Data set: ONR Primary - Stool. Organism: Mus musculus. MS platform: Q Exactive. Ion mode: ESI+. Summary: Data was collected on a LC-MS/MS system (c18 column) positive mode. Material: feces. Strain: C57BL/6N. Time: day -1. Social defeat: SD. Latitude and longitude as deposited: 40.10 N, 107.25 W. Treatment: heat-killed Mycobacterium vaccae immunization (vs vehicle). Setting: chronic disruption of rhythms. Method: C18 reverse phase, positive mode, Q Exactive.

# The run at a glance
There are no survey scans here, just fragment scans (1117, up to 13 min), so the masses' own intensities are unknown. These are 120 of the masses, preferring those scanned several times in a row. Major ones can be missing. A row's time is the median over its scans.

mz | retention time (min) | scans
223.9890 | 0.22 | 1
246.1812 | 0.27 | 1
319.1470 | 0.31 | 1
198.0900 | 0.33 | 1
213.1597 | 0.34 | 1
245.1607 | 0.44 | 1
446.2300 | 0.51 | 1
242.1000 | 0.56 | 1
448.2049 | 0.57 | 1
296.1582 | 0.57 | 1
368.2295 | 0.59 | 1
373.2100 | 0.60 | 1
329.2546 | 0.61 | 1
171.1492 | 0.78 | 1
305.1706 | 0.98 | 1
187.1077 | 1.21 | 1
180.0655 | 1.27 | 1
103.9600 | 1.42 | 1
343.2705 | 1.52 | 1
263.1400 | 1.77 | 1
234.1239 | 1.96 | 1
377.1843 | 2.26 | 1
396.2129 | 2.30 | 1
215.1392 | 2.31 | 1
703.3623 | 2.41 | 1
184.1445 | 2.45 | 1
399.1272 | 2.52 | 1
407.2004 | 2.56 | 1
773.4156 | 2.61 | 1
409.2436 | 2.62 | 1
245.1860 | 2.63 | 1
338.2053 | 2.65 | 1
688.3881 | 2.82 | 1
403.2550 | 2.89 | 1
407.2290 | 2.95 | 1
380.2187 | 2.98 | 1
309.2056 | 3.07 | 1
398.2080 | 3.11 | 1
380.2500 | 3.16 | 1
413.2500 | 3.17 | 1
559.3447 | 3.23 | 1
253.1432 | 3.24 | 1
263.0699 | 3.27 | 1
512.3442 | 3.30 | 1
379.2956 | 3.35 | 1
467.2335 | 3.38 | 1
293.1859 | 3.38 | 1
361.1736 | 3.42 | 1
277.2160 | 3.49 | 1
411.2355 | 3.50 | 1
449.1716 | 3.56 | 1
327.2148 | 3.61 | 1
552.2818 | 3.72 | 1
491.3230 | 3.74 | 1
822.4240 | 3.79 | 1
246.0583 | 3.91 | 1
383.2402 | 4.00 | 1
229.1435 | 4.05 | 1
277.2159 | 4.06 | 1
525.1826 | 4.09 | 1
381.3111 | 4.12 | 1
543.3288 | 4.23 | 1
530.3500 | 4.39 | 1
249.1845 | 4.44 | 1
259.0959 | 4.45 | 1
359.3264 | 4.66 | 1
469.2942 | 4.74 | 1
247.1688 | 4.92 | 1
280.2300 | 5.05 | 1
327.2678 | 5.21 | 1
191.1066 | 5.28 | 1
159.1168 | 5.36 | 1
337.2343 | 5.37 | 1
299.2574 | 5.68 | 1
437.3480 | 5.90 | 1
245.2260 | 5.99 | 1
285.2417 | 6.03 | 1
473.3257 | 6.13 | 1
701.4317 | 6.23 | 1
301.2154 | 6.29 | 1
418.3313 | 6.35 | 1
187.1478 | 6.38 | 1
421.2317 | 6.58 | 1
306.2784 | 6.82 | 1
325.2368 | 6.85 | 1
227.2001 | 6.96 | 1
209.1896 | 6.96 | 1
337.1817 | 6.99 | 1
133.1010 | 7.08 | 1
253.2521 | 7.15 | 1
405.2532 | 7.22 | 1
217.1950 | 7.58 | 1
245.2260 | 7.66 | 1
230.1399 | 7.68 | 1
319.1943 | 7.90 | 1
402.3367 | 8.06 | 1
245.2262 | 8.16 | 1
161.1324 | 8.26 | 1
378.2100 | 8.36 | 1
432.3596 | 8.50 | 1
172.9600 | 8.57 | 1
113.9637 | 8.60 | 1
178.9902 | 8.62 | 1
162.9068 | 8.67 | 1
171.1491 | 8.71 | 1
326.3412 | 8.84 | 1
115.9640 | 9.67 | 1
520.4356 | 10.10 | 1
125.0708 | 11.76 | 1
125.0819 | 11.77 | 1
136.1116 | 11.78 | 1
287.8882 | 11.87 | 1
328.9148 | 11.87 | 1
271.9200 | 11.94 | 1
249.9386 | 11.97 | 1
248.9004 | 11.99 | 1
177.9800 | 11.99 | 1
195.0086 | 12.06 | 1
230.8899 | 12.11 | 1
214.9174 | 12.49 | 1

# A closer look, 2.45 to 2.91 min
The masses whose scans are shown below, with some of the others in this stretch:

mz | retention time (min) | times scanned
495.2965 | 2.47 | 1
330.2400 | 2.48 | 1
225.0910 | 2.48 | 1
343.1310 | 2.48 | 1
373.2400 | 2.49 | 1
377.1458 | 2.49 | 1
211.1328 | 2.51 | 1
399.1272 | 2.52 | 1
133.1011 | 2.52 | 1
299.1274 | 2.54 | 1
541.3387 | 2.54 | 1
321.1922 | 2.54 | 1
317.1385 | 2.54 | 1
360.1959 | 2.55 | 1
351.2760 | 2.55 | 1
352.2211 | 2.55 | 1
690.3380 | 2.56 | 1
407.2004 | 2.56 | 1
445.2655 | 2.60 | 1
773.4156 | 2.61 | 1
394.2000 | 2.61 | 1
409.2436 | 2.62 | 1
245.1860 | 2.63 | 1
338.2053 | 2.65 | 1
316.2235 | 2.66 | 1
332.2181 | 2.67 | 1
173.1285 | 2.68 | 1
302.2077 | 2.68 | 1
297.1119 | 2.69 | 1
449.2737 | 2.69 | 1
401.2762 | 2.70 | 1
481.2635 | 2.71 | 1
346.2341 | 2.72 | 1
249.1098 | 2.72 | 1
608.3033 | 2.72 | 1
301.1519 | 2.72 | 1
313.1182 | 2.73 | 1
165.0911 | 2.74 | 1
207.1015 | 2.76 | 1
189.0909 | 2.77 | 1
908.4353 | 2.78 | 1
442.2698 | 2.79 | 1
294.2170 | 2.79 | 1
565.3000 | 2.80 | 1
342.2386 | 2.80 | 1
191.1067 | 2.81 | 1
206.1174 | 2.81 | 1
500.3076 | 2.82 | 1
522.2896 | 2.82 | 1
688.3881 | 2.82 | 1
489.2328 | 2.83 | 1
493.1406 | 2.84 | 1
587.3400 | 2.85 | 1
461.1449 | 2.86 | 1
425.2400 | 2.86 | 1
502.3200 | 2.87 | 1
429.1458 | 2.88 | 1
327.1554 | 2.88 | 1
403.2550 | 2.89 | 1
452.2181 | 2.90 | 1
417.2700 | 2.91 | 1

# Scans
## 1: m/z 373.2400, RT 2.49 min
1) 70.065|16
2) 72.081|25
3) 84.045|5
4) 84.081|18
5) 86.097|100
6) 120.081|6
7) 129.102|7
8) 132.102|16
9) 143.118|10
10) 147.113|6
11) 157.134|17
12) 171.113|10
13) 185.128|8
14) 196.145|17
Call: By mass alone: 171.113 C8H15N2O2+, 157.134 C8H17N2O+, 147.113 C6H15N2O2+, 143.118 C7H15N2O+, 132.102 C6H14NO2+, 129.102 C6H13N2O+, 120.081 C8H10N+, 86.097 C5H12N+, 84.081 C5H10N+, 84.045 C4H6NO+, 72.081 C4H10N+, 70.065 C4H8N+. Possible markers: 86.097 (leucine or isoleucine immonium), 84.081 (lysine or pipecolate immonium), 70.065 (proline immonium).

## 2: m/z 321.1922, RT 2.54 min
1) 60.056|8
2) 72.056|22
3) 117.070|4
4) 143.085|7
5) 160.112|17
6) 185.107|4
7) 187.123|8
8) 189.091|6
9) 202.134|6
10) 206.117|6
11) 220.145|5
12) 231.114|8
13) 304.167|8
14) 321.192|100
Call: Likely formula C16H24N4O3 ([M+H]+, ion C16H25N4O3+). Confidence 0.80. Likely class: Carboxylic acids and derivatives.
Fragment ions:
117.070 C9H9+
143.085 C11H11+
160.112 C11H14N+
185.107 C12H13N2+
187.123 C12H15N2+
189.091 C12H13O2+
202.134 C12H16N3+
206.117 C12H16NO2+
220.145 C12H18N3O+
231.114 C13H15N2O2+ (loss of C3H10N2O)
304.167 C16H22N3O3+ (loss of NH3)
321.192 C16H25N4O3+ precursor

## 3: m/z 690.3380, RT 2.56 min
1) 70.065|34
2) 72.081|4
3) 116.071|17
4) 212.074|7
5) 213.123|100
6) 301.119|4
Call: Ion formula C30H52N5O11S+; adduct and structure open. Confidence 0.91.
Fragment ions:
70.065 C4H8N+
72.081 C4H10N+
116.071 C5H10NO2+
212.074 C10H14NO2S+
213.123 C10H17N2O3+
301.119 C16H17N2O4+

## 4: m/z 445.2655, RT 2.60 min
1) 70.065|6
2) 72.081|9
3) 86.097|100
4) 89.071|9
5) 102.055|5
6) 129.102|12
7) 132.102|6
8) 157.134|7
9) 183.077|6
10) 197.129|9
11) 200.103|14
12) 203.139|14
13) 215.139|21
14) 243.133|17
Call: Likely formula C20H36N4O7 ([M+H]+, ion C20H37N4O7+). Confidence 0.89.
Fragment ions:
70.065 C4H8N+
72.081 C4H10N+
86.097 C5H12N+
89.071 C3H9N2O+
102.055 C4H8NO2+
129.102 C6H13N2O+
132.102 C6H14NO2+
157.134 C8H17N2O+
183.077 C8H11N2O3+
197.129 C10H17N2O2+
200.103 C8H14N3O3+
203.139 C9H19N2O3+
215.139 C10H19N2O3+
243.133 C11H19N2O4+
Chance of each structure for C20H36N4O7 [M+H]+:
0.10 CCC(C)C(NC(=O)C(C)NC(=O)C(CCC(=O)O)NC(=O)C(N)CC(C)C)C(=O)O (in silico)
0.90 not listed

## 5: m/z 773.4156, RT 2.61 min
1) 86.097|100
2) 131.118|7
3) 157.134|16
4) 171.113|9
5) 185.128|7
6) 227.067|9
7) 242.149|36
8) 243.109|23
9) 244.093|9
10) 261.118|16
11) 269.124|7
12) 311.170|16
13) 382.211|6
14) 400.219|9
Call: Best ion formula, uncertain: C32H57N10O12+. Confidence 0.52.
Fragment ions:
86.097 C5H12N+
131.118 C6H15N2O+
157.134 C8H17N2O+
171.113 C8H15N2O2+
185.128 C9H17N2O2+
242.149 C11H20N3O3+
243.109 C9H15N4O4+
244.093 C9H14N3O5+
261.118 C7H15N7O4+•
382.211 C18H24N9O+

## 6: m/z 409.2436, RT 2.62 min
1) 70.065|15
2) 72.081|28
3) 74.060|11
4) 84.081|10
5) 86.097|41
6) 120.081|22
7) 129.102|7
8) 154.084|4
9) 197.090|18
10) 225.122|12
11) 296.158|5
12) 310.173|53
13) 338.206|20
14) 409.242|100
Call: By mass alone: 129.102 C6H13N2O+, 120.081 C8H10N+, 86.097 C5H12N+, 84.081 C5H10N+, 74.060 C3H8NO+, 72.081 C4H10N+, 70.065 C4H8N+. Possible markers: 120.081 (phenylalanine immonium), 86.097 (leucine or isoleucine immonium), 84.081 (lysine or pipecolate immonium).

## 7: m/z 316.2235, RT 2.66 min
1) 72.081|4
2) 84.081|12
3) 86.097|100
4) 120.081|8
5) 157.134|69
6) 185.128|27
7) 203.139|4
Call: Likely formula C15H29N3O4 ([M+H]+, ion C15H30N3O4+). Confidence 0.98.
Fragment ions:
72.081 C4H10N+
84.081 C5H10N+
86.097 C5H12N+
120.081 C8H10N+
157.134 C8H17N2O+
185.128 C9H17N2O2+
203.139 C9H19N2O3+
Chance of each structure for C15H29N3O4 [M+H]+:
0.08 Ala-Ile-Ile, CCC(C)C(NC(=O)C(NC(=O)C(C)N)C(C)CC)C(=O)O
0.06 Ala-Ile-Leu, CCC(C)C(NC(=O)C(C)N)C(=O)NC(CC(C)C)C(=O)O
0.05 Ala-Leu-Ile, CCC(C)C(NC(=O)C(CC(C)C)NC(=O)C(C)N)C(=O)O
0.03 Ala-Leu-Leu, CC(C)CC(NC(=O)C(CC(C)C)NC(=O)C(C)N)C(=O)O
0.78 not listed

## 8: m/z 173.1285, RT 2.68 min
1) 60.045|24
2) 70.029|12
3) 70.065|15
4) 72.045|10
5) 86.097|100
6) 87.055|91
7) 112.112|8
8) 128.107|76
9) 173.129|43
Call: Ion formula C8H17N2O2+; adduct and structure open. Confidence 1.00. Likely class: Carboxylic acids and derivatives.
Fragment ions:
60.045 C2H6NO+
70.029 C3H4NO+
70.065 C4H8N+
72.045 C3H6NO+
86.097 C5H12N+ (loss of C3H5NO2)
87.055 C3H7N2O+ (loss of C5H10O)
112.112 C7H14N+ (loss of CH3NO2)
128.107 C7H14NO+ (loss of CH3NO)
173.129 C8H17N2O2+ precursor

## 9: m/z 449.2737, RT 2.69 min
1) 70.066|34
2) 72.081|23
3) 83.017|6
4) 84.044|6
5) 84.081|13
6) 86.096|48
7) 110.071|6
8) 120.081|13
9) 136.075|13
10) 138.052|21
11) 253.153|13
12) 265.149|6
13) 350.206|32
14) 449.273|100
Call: Likely formula C21H38N4O5 ([M+Na]+, ion C21H38N4NaO5+). Confidence 0.93. Likely class: Polypeptides.
Fragment ions:
70.066 C4H8N+
72.081 C4H10N+
84.044 C4H6NO+
84.081 C5H10N+
86.096 C5H12N+
110.071 C5H8N3+
120.081 C8H10N+
136.075 C8H10NO+
138.052 C5H9NNaO2+
253.153 C11H22N2NaO3+
449.273 C21H38N4NaO5+ precursor

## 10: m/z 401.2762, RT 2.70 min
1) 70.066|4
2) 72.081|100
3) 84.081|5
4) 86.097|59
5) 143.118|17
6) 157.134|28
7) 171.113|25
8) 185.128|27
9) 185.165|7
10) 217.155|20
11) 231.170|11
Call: Likely formula C19H36N4O5 ([M+H]+, ion C19H37N4O5+). Confidence 0.98. Likely class: Polypeptides.
Fragment ions:
70.066 C4H8N+
72.081 C4H10N+
84.081 C5H10N+
86.097 C5H12N+
143.118 C7H15N2O+
157.134 C8H17N2O+
171.113 C8H15N2O2+
185.128 C9H17N2O2+
185.165 C10H21N2O+
217.155 C10H21N2O3+
231.170 C11H23N2O3+
Chance of each structure for C19H36N4O5 [M+H]+:
0.29 CCC(C)C(NC(=O)C(C)N)C(=O)NC(C(=O)NC(C(=O)O)C(C)C)C(C)C
0.03 CC(C)CC(NC(=O)C(C)N)C(=O)NC(C(=O)NC(C(=O)O)C(C)C)C(C)C (in silico)
0.68 not listed

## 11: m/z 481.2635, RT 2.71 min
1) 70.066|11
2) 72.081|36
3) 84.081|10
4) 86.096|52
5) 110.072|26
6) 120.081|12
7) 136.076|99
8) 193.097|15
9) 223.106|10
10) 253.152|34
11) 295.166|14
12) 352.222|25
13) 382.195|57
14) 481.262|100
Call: Best ion formula, uncertain: C21H38N4NaO7+. Another ion of the same compound would help confirm this. Confidence 0.72.
Fragment ions:
70.066 C4H8N+
72.081 C4H10N+
84.081 C5H10N+
86.096 C5H12N+
110.072 C5H8N3+
120.081 C8H10N+
136.076 C8H10NO+
193.097 C10H13N2O2+
352.222 C16H31N3NaO4+
382.195 C16H29N3NaO6+ (loss of C5H9NO)
481.262 C21H38N4NaO7+ precursor

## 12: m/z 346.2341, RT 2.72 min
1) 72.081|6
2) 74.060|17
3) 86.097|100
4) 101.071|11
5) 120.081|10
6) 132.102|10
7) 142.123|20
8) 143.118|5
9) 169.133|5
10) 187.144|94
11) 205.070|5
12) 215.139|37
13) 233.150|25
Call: Likely formula C16H31N3O5 ([M+H]+, ion C16H32N3O5+). Confidence 0.99.
Fragment ions:
72.081 C4H10N+
74.060 C3H8NO+
86.097 C5H12N+
101.071 C4H9N2O+
120.081 C8H10N+
132.102 C6H14NO2+
142.123 C8H16NO+
143.118 C7H15N2O+
169.133 C9H17N2O+
187.144 C9H19N2O2+
215.139 C10H19N2O3+
233.150 C10H21N2O4+
Chance of each structure for C16H31N3O5 [M+H]+:
0.13 Thr-Ile-Ile, CCC(C)C(NC(=O)C(NC(=O)C(N)C(C)O)C(C)CC)C(=O)O
0.07 Thr-Ile-Leu, CCC(C)C(NC(=O)C(N)C(C)O)C(=O)NC(CC(C)C)C(=O)O
0.05 Thr-Leu-Ile, CCC(C)C(NC(=O)C(CC(C)C)NC(=O)C(N)C(C)O)C(=O)O
0.75 not listed

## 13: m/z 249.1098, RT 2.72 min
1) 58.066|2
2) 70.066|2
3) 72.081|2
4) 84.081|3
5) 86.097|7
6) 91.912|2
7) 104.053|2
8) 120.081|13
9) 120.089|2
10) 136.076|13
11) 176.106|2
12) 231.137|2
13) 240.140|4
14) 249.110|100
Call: By mass alone: 120.081 C8H10N+, 86.097 C5H12N+, 84.081 C5H10N+, 72.081 C4H10N+, 70.066 C4H8N+, 58.066 C3H8N+. Possible markers: 120.081 (phenylalanine immonium), 86.097 (leucine or isoleucine immonium), 84.081 (lysine or pipecolate immonium).

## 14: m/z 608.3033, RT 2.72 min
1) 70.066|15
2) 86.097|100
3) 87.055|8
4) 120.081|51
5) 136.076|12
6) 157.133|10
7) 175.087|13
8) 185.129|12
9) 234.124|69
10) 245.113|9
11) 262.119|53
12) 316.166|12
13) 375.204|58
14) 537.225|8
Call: Likely formula C27H41N7O9 ([M+H]+, ion C27H42N7O9+). Confidence 0.96. Likely class: Polypeptides.
Fragment ions:
70.066 C4H8N+
86.097 C5H12N+
87.055 C3H7N2O+
120.081 C8H10N+
136.076 C8H10NO+
157.133 C8H17N2O+
175.087 C10H11N2O+
185.129 C9H17N2O2+
234.124 C12H16N3O2+
245.113 C10H17N2O5+
262.119 C13H16N3O3+
316.166 C17H22N3O3+
375.204 C19H27N4O4+

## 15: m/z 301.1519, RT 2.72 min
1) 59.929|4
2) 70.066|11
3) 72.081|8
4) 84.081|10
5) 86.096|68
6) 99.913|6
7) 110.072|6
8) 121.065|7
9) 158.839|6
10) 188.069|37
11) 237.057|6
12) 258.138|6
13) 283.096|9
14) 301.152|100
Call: Likely formula C15H22N2O3 ([M+Na]+, ion C15H22N2NaO3+). Confidence 0.78. Likely class: Carboxylic acids and derivatives.
Fragment ions:
70.066 C4H8N+
72.081 C4H10N+
84.081 C5H10N+
86.096 C5H12N+
121.065 C8H9O+
188.069 C9H11NNaO2+
301.152 C15H22N2NaO3+ precursor
Chance of each structure for C15H22N2O3 [M+Na]+:
0.06 H-Leu-Phe-OH, CC(C)CC(N)C(=O)NC(Cc1ccccc1)C(=O)O
0.05 H-Ile-Phe, CCC(C)C(N)C(=O)NC(Cc1ccccc1)C(=O)O
0.05 Phenylalanylisoleucine, CCC(C)C(NC(=O)C(N)Cc1ccccc1)C(=O)O
0.03 H-Phe-Leu-OH, CC(C)CC(NC(=O)C(N)Cc1ccccc1)C(=O)O
0.81 not listed

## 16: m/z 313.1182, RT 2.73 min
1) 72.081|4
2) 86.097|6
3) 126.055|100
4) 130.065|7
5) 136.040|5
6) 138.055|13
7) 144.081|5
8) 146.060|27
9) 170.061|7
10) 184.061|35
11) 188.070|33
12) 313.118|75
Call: [M+H]+ of C17H16N2O4; best candidate, uncertain: Calipyridone C, Cc1cc(O)cc(=O)n1C(Cc1c[nH]c2ccccc12)C(=O)O. Confidence 0.52.
Fragment ions:
72.081 C4H10N+
126.055 C6H8NO2+
130.065 C9H8N+
136.040 C7H6NO2+
138.055 C7H8NO2+
144.081 C10H10N+
146.060 C9H8NO+
170.061 C11H8NO+
184.061 C8H10NO4+
188.070 C11H10NO2+
313.118 C17H17N2O4+ precursor
Chance of each structure for C17H16N2O4 [M+H]+:
0.52 Calipyridone C, Cc1cc(O)cc(=O)n1C(Cc1c[nH]c2ccccc12)C(=O)O
0.48 not listed

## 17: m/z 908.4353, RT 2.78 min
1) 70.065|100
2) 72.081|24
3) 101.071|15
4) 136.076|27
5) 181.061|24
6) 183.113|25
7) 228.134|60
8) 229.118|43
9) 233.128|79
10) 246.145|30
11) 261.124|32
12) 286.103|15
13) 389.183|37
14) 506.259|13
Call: Best ion formula, uncertain: C40H62N9O15+. Confidence 0.57.
Fragment ions:
70.065 C4H8N+
72.081 C4H10N+
101.071 C4H9N2O+
136.076 C8H10NO+
181.061 C8H9N2O3+
183.113 C9H15N2O2+
228.134 C10H18N3O3+
229.118 C10H17N2O4+
233.128 C13H17N2O2+
246.145 C10H20N3O4+
261.124 C14H17N2O3+
286.103 C11H16N3O6+

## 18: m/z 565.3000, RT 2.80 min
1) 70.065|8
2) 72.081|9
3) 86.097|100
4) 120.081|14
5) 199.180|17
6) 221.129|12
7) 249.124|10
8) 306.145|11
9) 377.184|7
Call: Likely formula C26H40N6O8 ([M+H]+, ion C26H41N6O8+). Confidence 0.89. Likely class: Polypeptides.
Fragment ions:
70.065 C4H8N+
72.081 C4H10N+
86.097 C5H12N+
120.081 C8H10N+
199.180 C11H23N2O+
221.129 C12H17N2O2+
249.124 C13H17N2O3+
306.145 C15H20N3O4+

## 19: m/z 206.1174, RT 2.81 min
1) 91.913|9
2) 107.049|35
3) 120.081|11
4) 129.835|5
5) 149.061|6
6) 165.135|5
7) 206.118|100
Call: Best ion formula, uncertain: C12H16NO2+. Confidence 0.84.
Fragment ions:
107.049 C7H7O+ (loss of C5H9NO)
120.081 C8H10N+ (loss of C4H6O2)
149.061 C9H9O2+ (loss of C3H7N)
206.118 C12H16NO2+ precursor
Chance of each structure for C12H15NO2 [M+H]+:
0.43 N-cyclopropyl-3-(4-hydroxyphenyl)propanamide, O=C(CCc1ccc(O)cc1)NC1CC1
0.57 not listed

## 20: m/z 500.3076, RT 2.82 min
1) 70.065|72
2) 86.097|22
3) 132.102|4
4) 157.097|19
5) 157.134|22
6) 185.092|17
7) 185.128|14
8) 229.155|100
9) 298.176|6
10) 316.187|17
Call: Likely formula C23H41N5O7 ([M+H]+, ion C23H42N5O7+). Confidence 0.95.
Fragment ions:
70.065 C4H8N+
86.097 C5H12N+
132.102 C6H14NO2+
157.097 C7H13N2O2+
157.134 C8H17N2O+
185.092 C8H13N2O3+
185.128 C9H17N2O2+
229.155 C11H21N2O3+
298.176 C14H24N3O4+
316.187 C14H26N3O5+

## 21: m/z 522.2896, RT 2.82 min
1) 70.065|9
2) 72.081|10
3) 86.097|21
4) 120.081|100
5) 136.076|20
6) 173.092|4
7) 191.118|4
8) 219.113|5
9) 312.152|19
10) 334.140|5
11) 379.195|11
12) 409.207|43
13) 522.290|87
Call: Elutes with scan 20, and together they fit one molecule, C23H41N5O7, as [M+H]+ there and [M+Na]+ here. That would make the ion C23H41N5NaO7+.
Fragment ions:
70.065 C4H8N+
72.081 C4H10N+
86.097 C5H12N+
120.081 C8H10N+
136.076 C8H10NO+
173.092 C7H13N2O3+
191.118 C11H15N2O+
379.195 C16H28N4NaO5+
522.290 C23H41N5NaO7+ precursor

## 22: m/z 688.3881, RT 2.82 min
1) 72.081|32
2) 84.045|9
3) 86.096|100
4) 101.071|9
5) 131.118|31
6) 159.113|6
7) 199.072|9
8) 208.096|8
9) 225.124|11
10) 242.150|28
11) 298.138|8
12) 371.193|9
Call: Likely formula C30H53N7O11 ([M+H]+, ion C30H54N7O11+). Confidence 0.75.
Fragment ions:
72.081 C4H10N+
84.045 C4H6NO+
86.096 C5H12N+
101.071 C4H9N2O+
131.118 C6H15N2O+
159.113 C7H15N2O2+
199.072 C8H11N2O4+
208.096 C11H14NO3+
225.124 C11H17N2O3+
242.150 C11H20N3O3+

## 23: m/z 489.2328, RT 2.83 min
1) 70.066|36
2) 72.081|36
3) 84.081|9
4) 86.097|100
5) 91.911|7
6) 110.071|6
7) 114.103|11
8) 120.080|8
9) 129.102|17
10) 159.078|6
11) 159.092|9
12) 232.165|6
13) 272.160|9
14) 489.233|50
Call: Best ion formula, uncertain: C24H33N4O7+. This scan alone may not settle the call. Confidence 0.71.
Fragment ions:
70.066 C4H8N+
72.081 C4H10N+
84.081 C5H10N+
86.097 C5H12N+
110.071 C5H8N3+
114.103 C5H12N3+
120.080 C8H10N+
129.102 C6H13N2O+
159.092 C10H11N2+
232.165 C10H22N3O3+
272.160 C12H22N3O4+
489.233 C24H33N4O7+ precursor

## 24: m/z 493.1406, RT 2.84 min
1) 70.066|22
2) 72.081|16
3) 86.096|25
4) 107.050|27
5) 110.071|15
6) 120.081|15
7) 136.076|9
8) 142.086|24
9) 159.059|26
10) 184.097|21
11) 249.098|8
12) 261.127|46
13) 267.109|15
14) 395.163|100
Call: Likely formula C19H29N2O9PS ([M+H]+, ion C19H30N2O9PS+). Confidence 0.83. Likely class: Carboxylic acids and derivatives. This scan alone may not settle the call.
Fragment ions:
70.066 C4H8N+
72.081 C4H10N+
86.096 C5H12N+
107.050 C7H7O+
120.081 C8H10N+
136.076 C8H10NO+
142.086 C7H12NO2+
159.059 C6H11N2OS+
184.097 C9H14NO3+
395.163 C19H27N2O5S+ (loss of H3PO4)
Chance of each structure for C19H29N2O9PS [M+H]+:
0.15 CC(C)(COP(=O)(O)O)C(O)C(=O)NCCC(=O)NCCSC(=O)Cc1ccc(O)cc1 (in silico)
0.85 not listed

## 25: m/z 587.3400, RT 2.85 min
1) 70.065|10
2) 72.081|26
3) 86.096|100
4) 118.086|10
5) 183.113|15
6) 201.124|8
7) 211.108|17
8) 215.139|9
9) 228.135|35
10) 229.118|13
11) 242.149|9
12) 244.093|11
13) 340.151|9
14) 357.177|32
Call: Likely formula C26H46N6O9 ([M+H]+, ion C26H47N6O9+). Confidence 0.98. Likely class: Polypeptides.
Fragment ions:
70.065 C4H8N+
72.081 C4H10N+
86.096 C5H12N+
118.086 C5H12NO2+
183.113 C9H15N2O2+
201.124 C9H17N2O3+
211.108 C10H15N2O3+
215.139 C10H19N2O3+
228.135 C10H18N3O3+
229.118 C10H17N2O4+
242.149 C11H20N3O3+
244.093 C9H14N3O5+
340.151 C15H22N3O6+
357.177 C15H25N4O6+

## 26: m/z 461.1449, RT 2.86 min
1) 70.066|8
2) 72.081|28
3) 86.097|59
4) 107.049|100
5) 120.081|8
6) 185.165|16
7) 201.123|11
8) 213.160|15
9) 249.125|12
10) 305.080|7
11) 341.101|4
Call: By mass alone: 120.081 C8H10N+, 107.049 C7H7O+, 86.097 C5H12N+, 72.081 C4H10N+, 70.066 C4H8N+. Possible markers: 86.097 (leucine or isoleucine immonium). Tentative formulas, best first: C24H21N4O6+ 0.27.

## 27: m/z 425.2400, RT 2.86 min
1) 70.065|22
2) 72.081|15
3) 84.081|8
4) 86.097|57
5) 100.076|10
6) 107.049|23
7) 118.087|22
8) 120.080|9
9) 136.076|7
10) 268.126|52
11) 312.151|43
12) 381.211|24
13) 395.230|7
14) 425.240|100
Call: Best ion formula, uncertain: C20H33N4O6+. Another ion of the same compound would help confirm this. Confidence 0.67.
Fragment ions:
70.065 C4H8N+
72.081 C4H10N+
84.081 C5H10N+
86.097 C5H12N+
100.076 C5H10NO+
107.049 C7H7O+
118.087 C5H12NO2+
120.080 C8H10N+
136.076 C8H10NO+
395.230 C19H31N4O5+ (loss of CH2O)
425.240 C20H33N4O6+ precursor

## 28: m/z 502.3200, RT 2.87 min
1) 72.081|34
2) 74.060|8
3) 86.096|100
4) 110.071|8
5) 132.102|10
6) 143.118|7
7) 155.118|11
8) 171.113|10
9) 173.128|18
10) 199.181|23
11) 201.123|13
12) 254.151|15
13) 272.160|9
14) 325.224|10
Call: Likely formula C23H43N5O7 ([M+H]+, ion C23H44N5O7+). Confidence 0.97. Likely class: Polypeptides.
Fragment ions:
72.081 C4H10N+
74.060 C3H8NO+
86.096 C5H12N+
110.071 C5H8N3+
132.102 C6H14NO2+
143.118 C7H15N2O+
155.118 C8H15N2O+
171.113 C8H15N2O2+
173.128 C8H17N2O2+
199.181 C11H23N2O+
201.123 C9H17N2O3+
272.160 C12H22N3O4+

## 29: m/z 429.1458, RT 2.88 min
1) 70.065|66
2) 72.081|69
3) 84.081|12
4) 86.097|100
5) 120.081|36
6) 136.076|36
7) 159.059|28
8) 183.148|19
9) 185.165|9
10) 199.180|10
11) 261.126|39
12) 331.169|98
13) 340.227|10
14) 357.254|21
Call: Best ion formula, uncertain: C15H30N2O8PS+. Confidence 0.68.
Fragment ions:
70.065 C4H8N+
72.081 C4H10N+
84.081 C5H10N+
86.097 C5H12N+
120.081 C8H10N+
136.076 C8H10NO+
159.059 C6H11N2OS+
183.148 C10H19N2O+
185.165 C10H21N2O+
199.180 C11H23N2O+
331.169 C15H27N2O4S+ (loss of H3PO4)
Chance of each structure for C15H29N2O8PS [M+H]+:
0.23 butanoyl-4'-phosphopantetheine, CCCC(=O)SCCNC(=O)CCNC(=O)C(O)C(C)(C)COP(=O)(O)O
0.77 not listed

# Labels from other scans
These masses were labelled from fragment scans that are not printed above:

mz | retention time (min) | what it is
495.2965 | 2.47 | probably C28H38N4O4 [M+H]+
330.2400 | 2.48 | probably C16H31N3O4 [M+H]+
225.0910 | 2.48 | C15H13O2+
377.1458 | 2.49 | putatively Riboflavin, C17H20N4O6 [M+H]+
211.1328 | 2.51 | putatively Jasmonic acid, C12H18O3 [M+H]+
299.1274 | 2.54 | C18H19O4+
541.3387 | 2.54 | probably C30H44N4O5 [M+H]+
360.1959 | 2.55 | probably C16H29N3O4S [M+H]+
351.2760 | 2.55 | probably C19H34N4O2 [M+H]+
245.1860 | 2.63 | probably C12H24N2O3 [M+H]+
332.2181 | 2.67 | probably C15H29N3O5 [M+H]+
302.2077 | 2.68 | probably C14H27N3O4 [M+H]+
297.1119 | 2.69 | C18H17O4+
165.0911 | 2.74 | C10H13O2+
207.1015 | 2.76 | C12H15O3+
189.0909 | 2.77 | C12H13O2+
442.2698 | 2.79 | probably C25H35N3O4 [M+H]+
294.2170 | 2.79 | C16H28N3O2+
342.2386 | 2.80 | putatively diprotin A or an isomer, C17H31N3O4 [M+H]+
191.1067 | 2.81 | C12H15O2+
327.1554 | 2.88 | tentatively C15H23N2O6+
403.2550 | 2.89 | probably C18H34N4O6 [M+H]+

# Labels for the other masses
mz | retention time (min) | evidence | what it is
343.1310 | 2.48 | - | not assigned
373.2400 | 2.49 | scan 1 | not assigned
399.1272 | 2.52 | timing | probably [M+Na]+ of the molecule that gives 377.1458 (putatively Riboflavin)
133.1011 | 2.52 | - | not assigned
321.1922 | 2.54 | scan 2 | probably C16H24N4O3 [M+H]+
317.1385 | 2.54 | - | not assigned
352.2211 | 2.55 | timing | probably [M+Na]+ of the molecule that gives 330.2400 (C16H31N3O4)
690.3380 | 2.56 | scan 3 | C30H52N5O11S+
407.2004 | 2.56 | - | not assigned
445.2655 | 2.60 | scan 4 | probably C20H36N4O7 [M+H]+
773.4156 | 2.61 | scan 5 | tentatively C32H57N10O12+
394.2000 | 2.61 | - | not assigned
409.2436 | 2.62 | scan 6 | not assigned
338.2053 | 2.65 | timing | probably [M+Na]+ of the molecule that gives 316.2235 (C15H29N3O4)
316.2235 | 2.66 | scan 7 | probably C15H29N3O4 [M+H]+
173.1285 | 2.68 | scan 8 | C8H17N2O2+
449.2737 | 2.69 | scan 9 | probably C21H38N4O5 [M+Na]+
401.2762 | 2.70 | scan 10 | probably C19H36N4O5 [M+H]+
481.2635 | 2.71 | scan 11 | tentatively C21H38N4NaO7+
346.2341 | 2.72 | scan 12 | probably C16H31N3O5 [M+H]+
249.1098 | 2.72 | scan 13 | not assigned
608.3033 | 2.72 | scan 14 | probably C27H41N7O9 [M+H]+
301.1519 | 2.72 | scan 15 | probably C15H22N2O3 [M+Na]+
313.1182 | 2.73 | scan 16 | tentatively Calipyridone C, C17H16N2O4 [M+H]+
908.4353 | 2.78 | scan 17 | tentatively C40H62N9O15+
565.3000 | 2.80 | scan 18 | probably C26H40N6O8 [M+H]+
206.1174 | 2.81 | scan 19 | tentatively C12H16NO2+
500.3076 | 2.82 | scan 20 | probably C23H41N5O7 [M+H]+
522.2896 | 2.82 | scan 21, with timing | probably [M+Na]+ of the molecule that gives 500.3076 (C23H41N5O7)
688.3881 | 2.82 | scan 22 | probably C30H53N7O11 [M+H]+
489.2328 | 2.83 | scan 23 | tentatively C24H33N4O7+
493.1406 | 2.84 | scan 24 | probably C19H29N2O9PS [M+H]+
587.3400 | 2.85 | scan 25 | probably C26H46N6O9 [M+H]+
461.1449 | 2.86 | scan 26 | not assigned
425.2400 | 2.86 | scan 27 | tentatively C20H33N4O6+
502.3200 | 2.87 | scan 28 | probably C23H43N5O7 [M+H]+
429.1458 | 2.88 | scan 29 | tentatively C15H30N2O8PS+
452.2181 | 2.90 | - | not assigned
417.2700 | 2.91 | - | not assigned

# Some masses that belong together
- At 2.48 min, 2 masses probably come from one molecule, C16H31N3O4: 330.2400 [M+H]+ and 352.2211 [M+Na]+.
- At 2.49 min, 2 masses probably come from one molecule, putatively Riboflavin (C17H20N4O6): 377.1458 [M+H]+ and 399.1272 [M+Na]+.
- At 2.66 min, 2 masses probably come from one molecule, C15H29N3O4: 316.2235 [M+H]+ and 338.2053 [M+Na]+.
- At 2.82 min, 2 masses probably come from one molecule, C23H41N5O7: 500.3076 [M+H]+ and 522.2896 [M+Na]+.